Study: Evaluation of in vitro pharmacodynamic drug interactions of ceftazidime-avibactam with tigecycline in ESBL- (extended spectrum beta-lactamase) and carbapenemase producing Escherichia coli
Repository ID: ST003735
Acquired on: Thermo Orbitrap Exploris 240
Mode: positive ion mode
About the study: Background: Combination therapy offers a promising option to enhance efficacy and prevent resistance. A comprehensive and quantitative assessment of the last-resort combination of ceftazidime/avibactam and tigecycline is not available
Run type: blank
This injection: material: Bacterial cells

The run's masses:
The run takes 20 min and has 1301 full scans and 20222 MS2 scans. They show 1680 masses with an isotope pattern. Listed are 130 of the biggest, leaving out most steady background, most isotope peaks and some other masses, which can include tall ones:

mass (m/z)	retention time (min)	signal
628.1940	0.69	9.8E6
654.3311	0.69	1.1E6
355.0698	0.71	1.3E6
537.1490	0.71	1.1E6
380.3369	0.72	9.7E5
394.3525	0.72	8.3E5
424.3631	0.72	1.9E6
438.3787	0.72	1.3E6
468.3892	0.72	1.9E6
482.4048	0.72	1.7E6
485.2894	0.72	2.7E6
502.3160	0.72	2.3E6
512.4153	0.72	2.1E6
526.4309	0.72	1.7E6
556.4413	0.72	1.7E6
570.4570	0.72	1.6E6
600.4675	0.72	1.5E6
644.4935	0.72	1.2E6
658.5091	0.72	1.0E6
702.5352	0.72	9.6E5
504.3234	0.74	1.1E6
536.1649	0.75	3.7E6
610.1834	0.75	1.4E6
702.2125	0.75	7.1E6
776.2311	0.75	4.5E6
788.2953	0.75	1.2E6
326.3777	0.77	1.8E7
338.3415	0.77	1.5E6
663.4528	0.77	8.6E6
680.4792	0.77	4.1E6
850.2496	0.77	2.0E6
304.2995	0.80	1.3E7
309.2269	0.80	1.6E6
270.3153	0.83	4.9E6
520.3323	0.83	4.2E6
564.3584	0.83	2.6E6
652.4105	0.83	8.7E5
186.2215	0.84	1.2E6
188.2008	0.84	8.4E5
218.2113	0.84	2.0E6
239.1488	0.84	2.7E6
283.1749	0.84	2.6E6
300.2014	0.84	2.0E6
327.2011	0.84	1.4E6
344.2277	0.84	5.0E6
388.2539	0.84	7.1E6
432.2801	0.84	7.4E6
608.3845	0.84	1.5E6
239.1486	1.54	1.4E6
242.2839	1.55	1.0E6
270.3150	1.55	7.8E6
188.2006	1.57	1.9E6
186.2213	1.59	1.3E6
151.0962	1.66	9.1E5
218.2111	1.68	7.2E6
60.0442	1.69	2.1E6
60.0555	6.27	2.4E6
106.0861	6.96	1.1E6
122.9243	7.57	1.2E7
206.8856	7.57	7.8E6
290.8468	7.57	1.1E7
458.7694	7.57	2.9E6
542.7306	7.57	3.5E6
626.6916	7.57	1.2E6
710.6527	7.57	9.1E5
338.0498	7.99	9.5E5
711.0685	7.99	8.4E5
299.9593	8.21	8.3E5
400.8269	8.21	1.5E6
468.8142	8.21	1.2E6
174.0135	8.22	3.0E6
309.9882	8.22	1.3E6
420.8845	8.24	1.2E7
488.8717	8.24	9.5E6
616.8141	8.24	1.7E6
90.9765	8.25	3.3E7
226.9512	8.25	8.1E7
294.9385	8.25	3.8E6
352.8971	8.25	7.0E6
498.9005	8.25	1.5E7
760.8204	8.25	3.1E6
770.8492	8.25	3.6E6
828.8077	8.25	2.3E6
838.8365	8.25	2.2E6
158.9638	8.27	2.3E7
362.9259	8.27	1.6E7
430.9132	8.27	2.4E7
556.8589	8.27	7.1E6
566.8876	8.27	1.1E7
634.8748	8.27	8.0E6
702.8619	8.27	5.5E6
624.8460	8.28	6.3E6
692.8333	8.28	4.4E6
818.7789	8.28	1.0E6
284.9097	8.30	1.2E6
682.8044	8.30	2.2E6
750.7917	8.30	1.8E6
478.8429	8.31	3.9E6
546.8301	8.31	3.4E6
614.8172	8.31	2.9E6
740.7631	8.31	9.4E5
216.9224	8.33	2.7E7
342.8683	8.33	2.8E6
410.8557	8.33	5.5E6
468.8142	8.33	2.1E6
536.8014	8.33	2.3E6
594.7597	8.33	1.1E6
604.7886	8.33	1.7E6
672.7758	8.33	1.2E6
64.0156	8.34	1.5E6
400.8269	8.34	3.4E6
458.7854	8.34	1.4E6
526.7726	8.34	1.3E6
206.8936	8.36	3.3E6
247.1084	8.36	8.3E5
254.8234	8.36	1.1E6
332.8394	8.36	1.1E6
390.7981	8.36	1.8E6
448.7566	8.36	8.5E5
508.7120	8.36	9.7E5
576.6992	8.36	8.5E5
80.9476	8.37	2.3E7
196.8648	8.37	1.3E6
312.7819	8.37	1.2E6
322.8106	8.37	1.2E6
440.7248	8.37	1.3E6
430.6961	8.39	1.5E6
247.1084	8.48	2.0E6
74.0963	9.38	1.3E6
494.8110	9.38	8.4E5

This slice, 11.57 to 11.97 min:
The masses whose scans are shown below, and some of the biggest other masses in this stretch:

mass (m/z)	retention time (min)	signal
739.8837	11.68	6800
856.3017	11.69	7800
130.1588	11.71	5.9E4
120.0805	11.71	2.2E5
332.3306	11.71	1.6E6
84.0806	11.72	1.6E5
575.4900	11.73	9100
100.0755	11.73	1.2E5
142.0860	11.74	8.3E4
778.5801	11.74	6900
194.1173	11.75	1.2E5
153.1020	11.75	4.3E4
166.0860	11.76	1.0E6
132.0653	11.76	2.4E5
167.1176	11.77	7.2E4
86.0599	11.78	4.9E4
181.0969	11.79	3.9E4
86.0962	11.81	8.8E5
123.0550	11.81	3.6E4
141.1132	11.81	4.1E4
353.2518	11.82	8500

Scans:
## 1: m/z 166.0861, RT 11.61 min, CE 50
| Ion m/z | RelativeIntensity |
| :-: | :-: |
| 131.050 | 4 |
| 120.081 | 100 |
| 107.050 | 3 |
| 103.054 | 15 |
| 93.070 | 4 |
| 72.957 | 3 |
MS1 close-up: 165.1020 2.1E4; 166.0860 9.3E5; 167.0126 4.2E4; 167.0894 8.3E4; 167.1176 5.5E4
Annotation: Level 2: Phenylalanine | C9H11NO2 | [M+H]+ | NC(Cc1ccccc1)C(=O)O. Belongs to Organic acids and derivatives / Carboxylic acids and derivatives.
Peak assignments:
- 131.050: C9H7O+ (H2O + NH3 lost)
- 120.081: C8H10N+ (CH2O2 lost)
- 107.050: C7H7O+ (C2H5NO lost)
- 103.054: C8H7+ (CH5NO2 lost)
- 93.070: C7H9+ (C2H3NO2 lost)

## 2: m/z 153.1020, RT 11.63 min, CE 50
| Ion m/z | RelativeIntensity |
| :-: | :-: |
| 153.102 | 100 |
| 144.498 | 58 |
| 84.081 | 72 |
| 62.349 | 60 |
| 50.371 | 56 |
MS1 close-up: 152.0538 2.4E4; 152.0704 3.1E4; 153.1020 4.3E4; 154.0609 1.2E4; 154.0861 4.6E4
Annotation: Best ion formula, uncertain: C8H13N2O+. May be an in-source fragment. Some main peaks are unassigned, so the spectrum may be mixed.

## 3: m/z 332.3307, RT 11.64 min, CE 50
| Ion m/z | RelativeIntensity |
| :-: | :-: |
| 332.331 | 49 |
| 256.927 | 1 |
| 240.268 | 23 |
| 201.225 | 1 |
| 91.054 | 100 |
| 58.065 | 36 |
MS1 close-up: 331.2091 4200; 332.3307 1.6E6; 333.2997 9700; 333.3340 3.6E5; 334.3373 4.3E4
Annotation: The ion is C23H42N+. Estimated probability 1.00. Class: Benzene and substituted derivatives.
Peak assignments:
- 332.331: C23H42N+ precursor
- 240.268: C16H34N+ (C7H8 lost)
- 91.054: C7H7+
- 58.065: C3H8N+

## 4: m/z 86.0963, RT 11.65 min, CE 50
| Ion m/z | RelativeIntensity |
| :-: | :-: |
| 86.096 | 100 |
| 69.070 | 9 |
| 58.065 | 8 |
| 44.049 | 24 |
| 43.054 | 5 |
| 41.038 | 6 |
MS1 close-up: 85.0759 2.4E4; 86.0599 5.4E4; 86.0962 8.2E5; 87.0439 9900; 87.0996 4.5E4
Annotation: The ion is C5H12N+. May be an in-source fragment. Estimated probability 1.00.
Peak assignments:
- 86.096: C5H12N+ precursor
- 69.070: C5H9+ (NH3 lost)
- 58.065: C3H8N+ (C2H4 lost)
- 44.049: C2H6N+ (C3H6 lost)
- 43.054: C3H7+ (C2H5N lost)
- 41.038: C3H5+ (C2H7N lost)

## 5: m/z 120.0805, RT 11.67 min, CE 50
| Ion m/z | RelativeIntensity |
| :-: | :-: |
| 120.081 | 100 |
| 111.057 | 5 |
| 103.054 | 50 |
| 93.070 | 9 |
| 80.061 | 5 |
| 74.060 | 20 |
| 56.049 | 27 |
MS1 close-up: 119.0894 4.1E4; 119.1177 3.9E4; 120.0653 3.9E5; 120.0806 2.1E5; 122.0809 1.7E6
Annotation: The ion is C8H10N+. May be an in-source fragment. Estimated probability 1.00.
Peak assignments:
- 120.081: C8H10N+ precursor
- 103.054: C8H7+ (NH3 lost)
- 93.070: C7H9+ (HCN lost)
- 56.049: C3H6N+ (C5H4 lost)

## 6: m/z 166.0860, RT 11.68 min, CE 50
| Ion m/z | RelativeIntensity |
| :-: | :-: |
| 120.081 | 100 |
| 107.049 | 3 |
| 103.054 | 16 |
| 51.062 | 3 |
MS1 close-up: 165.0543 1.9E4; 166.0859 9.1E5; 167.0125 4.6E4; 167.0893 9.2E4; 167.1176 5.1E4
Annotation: C9H11NO2, seen as [M+H]+; assigned to Phenylalanine, NC(Cc1ccccc1)C(=O)O. Estimated probability 0.94. Class: Carboxylic acids and derivatives.
Peak assignments:
- 120.081: C8H10N+ phenylalanine immonium
- 103.054: C8H7+ (CH5NO2 lost)
Structure candidates for C9H11NO2 [M+H]+, most likely first:
- Phenylalanine, NC(Cc1ccccc1)C(=O)O 0.94
- something else 0.06

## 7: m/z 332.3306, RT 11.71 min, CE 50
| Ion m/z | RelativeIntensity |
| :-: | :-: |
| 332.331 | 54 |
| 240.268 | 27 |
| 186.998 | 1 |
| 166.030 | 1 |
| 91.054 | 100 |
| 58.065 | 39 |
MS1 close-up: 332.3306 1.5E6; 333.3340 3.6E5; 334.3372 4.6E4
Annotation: The ion is C23H42N+. Estimated probability 1.00. Class: Benzene and substituted derivatives.
Peak assignments:
- 332.331: C23H42N+ precursor
- 240.268: C16H34N+ (C7H8 lost)
- 91.054: C7H7+
- 58.065: C3H8N+

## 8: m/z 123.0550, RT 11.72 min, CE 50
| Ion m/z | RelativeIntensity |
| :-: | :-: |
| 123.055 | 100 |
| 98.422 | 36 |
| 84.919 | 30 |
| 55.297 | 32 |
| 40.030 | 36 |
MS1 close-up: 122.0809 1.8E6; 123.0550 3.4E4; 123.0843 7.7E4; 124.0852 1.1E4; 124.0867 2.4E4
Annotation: Best ion formula, uncertain: C6H7N2O+. A better scan would help confirm this. The spectrum may be mixed.

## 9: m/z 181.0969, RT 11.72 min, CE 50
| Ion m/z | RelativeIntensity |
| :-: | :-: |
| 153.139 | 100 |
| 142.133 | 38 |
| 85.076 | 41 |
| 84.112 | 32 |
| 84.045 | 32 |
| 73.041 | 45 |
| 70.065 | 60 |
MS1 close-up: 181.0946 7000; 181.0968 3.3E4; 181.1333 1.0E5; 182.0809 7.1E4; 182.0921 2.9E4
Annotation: Best ion formula, uncertain: C9H13N2O2+. Estimated probability 0.56. The spectrum may be mixed.
Peak assignments:
- 85.076: C4H9N2+ (C5H4O2 lost)
- 84.045: C4H6NO+ (C5H7NO lost)
- 73.041: C2H5N2O+ (C7H8O lost)
- 70.065: C4H8N+ (C5H5NO2 lost)

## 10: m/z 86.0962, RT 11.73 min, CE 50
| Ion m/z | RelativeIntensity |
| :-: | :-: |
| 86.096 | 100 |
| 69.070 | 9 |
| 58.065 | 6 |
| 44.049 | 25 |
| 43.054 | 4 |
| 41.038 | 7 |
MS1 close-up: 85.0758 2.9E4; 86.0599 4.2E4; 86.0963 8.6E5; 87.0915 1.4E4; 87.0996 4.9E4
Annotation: The ion is C5H12N+. May be an in-source fragment. Estimated probability 1.00.
Peak assignments:
- 86.096: C5H12N+ precursor
- 69.070: C5H9+ (NH3 lost)
- 58.065: C3H8N+ (C2H4 lost)
- 44.049: C2H6N+ (C3H6 lost)
- 43.054: C3H7+ (C2H5N lost)
- 41.038: C3H5+ (C2H7N lost)

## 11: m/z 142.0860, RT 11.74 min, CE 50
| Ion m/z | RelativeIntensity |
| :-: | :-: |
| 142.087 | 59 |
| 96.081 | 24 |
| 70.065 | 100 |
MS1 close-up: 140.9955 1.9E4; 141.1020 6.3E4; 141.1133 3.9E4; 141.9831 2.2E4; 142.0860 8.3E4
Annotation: The ion is C7H12NO2+. Estimated probability 1.00.
Peak assignments:
- 142.087: C7H12NO2+ precursor
- 96.081: C6H10N+ (CH2O2 lost)
- 70.065: C4H8N+ (C3H4O2 lost)
Structure candidates for C7H11NO2 [M+H]+, most likely first:
- CC1OC(=O)C2CCCN12 0.14
- something else 0.86

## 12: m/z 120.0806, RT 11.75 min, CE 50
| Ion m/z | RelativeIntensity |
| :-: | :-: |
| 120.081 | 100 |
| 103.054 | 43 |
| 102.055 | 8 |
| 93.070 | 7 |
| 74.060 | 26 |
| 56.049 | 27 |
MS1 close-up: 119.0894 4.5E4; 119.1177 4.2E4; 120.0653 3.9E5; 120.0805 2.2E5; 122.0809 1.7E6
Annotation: The ion is C8H10N+. May be an in-source fragment. Estimated probability 1.00.
Peak assignments:
- 120.081: C8H10N+ precursor
- 103.054: C8H7+ (NH3 lost)
- 93.070: C7H9+ (HCN lost)
- 56.049: C3H6N+ (C5H4 lost)

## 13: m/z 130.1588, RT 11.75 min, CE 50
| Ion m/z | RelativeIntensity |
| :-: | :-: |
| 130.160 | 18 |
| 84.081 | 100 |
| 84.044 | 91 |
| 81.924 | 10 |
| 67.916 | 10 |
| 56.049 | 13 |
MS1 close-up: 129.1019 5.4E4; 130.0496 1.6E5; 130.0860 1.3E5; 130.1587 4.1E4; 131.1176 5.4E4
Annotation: Best ion formula, uncertain: C8H20N+. A better scan would help confirm this. Some main peaks are unassigned, so the spectrum may be mixed. The spectrum may be mixed.

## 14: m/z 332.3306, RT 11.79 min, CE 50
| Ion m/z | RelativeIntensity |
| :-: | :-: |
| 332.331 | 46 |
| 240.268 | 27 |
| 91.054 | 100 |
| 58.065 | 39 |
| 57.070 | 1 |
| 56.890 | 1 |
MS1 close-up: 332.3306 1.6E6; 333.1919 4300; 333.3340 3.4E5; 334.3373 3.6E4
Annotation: The ion is C23H42N+. Estimated probability 1.00. Class: Benzene and substituted derivatives.
Peak assignments:
- 332.331: C23H42N+ precursor
- 240.268: C16H34N+ (C7H8 lost)
- 91.054: C7H7+
- 58.065: C3H8N+

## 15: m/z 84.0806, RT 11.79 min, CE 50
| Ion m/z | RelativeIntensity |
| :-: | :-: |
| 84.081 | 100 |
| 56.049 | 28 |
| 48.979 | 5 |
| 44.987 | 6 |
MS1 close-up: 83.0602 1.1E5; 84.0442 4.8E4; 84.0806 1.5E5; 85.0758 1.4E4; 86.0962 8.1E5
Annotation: The ion is C5H10N+. May be an in-source fragment. Estimated probability 1.00.
Peak assignments:
- 84.081: C5H10N+ precursor
- 56.049: C3H6N+ (C2H4 lost)

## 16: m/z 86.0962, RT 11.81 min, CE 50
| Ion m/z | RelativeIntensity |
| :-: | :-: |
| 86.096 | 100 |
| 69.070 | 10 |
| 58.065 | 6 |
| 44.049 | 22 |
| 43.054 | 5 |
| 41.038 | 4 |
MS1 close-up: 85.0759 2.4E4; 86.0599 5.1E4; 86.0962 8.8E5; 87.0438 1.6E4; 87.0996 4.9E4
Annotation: The ion is C5H12N+. May be an in-source fragment. Estimated probability 1.00.
Peak assignments:
- 86.096: C5H12N+ precursor
- 69.070: C5H9+ (NH3 lost)
- 58.065: C3H8N+ (C2H4 lost)
- 44.049: C2H6N+ (C3H6 lost)
- 43.054: C3H7+ (C2H5N lost)
- 41.038: C3H5+ (C2H7N lost)

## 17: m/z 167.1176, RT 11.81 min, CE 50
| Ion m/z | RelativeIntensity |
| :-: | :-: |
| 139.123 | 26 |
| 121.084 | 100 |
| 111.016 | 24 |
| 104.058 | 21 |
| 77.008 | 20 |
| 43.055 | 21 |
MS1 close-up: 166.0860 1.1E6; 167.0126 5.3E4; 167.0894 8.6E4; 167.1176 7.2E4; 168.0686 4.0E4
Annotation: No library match. Formula: undetermined. The spectrum may be mixed.

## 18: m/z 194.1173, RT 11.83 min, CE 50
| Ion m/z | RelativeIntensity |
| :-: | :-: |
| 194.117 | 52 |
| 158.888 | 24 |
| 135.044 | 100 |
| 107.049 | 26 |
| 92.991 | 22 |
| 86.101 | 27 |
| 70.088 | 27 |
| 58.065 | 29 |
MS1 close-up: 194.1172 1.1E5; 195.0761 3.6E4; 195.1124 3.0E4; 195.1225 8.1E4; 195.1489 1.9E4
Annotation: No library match. Formula: undetermined. Precursor loses C3H9N to 135.044.

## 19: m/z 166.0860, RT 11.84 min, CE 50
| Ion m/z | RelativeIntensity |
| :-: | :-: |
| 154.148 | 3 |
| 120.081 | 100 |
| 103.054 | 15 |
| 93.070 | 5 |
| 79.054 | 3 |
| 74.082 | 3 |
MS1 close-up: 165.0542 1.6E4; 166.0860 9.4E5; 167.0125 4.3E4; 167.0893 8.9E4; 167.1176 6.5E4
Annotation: C9H11NO2, seen as [M+H]+; assigned to Phenylalanine, NC(Cc1ccccc1)C(=O)O. Estimated probability 0.95. Class: Carboxylic acids and derivatives.
Peak assignments:
- 120.081: C8H10N+ phenylalanine immonium
- 103.054: C8H7+ (CH5NO2 lost)
- 93.070: C7H9+ from *Cc1ccccc1
Structure candidates for C9H11NO2 [M+H]+, most likely first:
- Phenylalanine, NC(Cc1ccccc1)C(=O)O 0.95
- something else 0.05

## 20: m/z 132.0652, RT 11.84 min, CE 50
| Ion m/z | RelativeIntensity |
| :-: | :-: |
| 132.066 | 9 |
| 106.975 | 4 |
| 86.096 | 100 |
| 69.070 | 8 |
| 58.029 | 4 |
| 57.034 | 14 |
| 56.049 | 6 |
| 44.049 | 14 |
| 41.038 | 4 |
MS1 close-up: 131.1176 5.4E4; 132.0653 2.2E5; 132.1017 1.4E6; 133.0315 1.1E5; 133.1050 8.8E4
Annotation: The ion is C5H10NO3+. Some main peaks are unassigned, so the spectrum may be mixed. The spectrum may be mixed.

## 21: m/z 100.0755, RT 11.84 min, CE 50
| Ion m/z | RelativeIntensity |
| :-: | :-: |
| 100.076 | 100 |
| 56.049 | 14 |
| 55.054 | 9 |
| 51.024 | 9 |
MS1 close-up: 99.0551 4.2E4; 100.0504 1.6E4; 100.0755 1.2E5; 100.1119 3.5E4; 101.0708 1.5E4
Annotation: The ion is C5H10NO+. Estimated probability 1.00.
Peak assignments:
- 100.076: C5H10NO+ precursor
- 56.049: C3H6N+ (C2H4O lost)
- 55.054: C4H7+ (CH3NO lost)
- 51.024: C4H3+

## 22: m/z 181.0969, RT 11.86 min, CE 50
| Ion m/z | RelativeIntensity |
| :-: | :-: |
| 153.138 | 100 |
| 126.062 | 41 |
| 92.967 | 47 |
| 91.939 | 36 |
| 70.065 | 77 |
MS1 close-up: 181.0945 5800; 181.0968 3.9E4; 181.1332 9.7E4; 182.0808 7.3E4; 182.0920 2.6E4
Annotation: The ion is C9H13N2O2+. May be an in-source fragment. Some main peaks are unassigned, so the spectrum may be mixed. The spectrum may be mixed.

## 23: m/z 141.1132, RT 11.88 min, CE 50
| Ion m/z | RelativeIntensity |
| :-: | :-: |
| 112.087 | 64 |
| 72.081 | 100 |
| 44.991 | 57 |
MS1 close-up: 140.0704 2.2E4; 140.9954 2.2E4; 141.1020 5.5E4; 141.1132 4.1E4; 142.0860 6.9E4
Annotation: C6H13N4+; most likely C6H12N4 as [M+H]+. No structure assigned. Estimated probability 0.83. The spectrum may be mixed.
Peak assignments:
- 112.087: C5H10N3+ (CH3N lost)
- 72.081: C4H10N+ (C2H3N3 lost)
Structure candidates for C6H12N4 [M+H]+, most likely first:
- Methenamine, C1N2CN3CN1CN(C2)C3 0.26
- 1,3,4,6-tetramethyl-1,2,4,5-tetrazine, CC1=NN(C)C(C)=NN1C 0.03
- something else 0.71

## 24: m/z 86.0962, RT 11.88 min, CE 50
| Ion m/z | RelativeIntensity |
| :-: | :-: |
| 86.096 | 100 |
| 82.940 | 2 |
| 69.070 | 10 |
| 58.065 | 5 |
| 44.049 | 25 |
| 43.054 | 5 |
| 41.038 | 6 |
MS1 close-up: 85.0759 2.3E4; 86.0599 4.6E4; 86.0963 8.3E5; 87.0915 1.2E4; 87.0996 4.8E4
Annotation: The ion is C5H12N+. May be an in-source fragment. Estimated probability 1.00.
Peak assignments:
- 86.096: C5H12N+ precursor
- 69.070: C5H9+ (NH3 lost)
- 58.065: C3H8N+ (C2H4 lost)
- 44.049: C2H6N+ (C3H6 lost)
- 43.054: C3H7+ (C2H5N lost)
- 41.038: C3H5+ (C2H7N lost)

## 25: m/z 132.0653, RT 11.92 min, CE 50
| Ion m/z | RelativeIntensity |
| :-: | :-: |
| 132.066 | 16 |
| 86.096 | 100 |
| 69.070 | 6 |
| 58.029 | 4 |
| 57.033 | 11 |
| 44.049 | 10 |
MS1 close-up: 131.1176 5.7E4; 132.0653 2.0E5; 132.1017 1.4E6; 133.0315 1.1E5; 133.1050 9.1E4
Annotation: The ion is C5H10NO3+. Some main peaks are unassigned, so the spectrum may be mixed. The spectrum may be mixed.

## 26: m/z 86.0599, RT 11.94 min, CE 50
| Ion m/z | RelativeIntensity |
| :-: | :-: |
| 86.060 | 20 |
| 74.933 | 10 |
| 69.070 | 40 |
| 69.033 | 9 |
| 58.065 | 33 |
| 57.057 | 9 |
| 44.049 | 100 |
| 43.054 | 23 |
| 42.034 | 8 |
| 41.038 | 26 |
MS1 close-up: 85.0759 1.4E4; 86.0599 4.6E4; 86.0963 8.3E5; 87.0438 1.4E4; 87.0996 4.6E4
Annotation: C4H8NO+; most likely C4H7NO as [M+H]+. No structure assigned. Estimated probability 0.89. The spectrum may be mixed.
Peak assignments:
- 86.060: C4H8NO+ precursor
- 69.033: C4H5O+ (NH3 lost)
- 58.065: C3H8N+ (CO lost)
- 44.049: C2H6N+ (C2H2O lost)
- 43.054: C3H7+ (HNCO lost)
- 42.034: C2H4N+ (C2H4O lost)
- 41.038: C3H5+ (CH3NO lost)
Structure candidates for C4H7NO [M+H]+, most likely first:
- pyrrolidin-3-one, O=C1CCNC1 0.10
- 2-methylazetidin-3-one, CC1NCC1=O 0.03
- something else 0.87

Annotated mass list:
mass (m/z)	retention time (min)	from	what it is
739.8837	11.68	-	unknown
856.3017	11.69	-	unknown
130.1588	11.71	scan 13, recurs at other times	tentatively C8H20N+ (the spectrum may be mixed) (perhaps background, or a peak's tail)
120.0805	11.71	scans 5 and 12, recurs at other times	C8H10N+ (perhaps background, or a peak's tail)
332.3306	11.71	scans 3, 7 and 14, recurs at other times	C23H42N+ (perhaps background, or a peak's tail)
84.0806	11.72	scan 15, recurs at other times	C5H10N+ (perhaps background, or a peak's tail)
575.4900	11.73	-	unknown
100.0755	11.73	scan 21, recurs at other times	C5H10NO+ (perhaps background, or a peak's tail)
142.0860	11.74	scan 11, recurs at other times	C7H12NO2+ (perhaps background, or a peak's tail)
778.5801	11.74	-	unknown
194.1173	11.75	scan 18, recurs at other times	unknown (perhaps background, or a peak's tail)
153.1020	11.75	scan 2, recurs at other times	tentatively C8H13N2O+ (the spectrum may be mixed) (perhaps background, or a peak's tail)
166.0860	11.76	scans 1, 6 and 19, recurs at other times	putatively Phenylalanine, C9H11NO2 [M+H]+ (perhaps background, or a peak's tail)
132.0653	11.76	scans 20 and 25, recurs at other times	probably C5H10NO3+ (the spectrum may be mixed) (perhaps background, or a peak's tail)
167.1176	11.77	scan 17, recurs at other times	unknown (perhaps background, or a peak's tail)
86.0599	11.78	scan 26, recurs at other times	probably C4H7NO [M+H]+ (the spectrum may be mixed) (perhaps background, or a peak's tail)
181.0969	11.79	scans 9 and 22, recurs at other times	tentatively C9H13N2O2+ (the spectrum may be mixed) (perhaps background, or a peak's tail)
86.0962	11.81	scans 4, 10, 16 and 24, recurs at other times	C5H12N+ (perhaps background, or a peak's tail)
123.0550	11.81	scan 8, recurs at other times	tentatively C6H7N2O+ (the spectrum may be mixed) (perhaps background, or a peak's tail)
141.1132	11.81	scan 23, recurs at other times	probably C6H12N4 [M+H]+ (the spectrum may be mixed) (perhaps background, or a peak's tail)
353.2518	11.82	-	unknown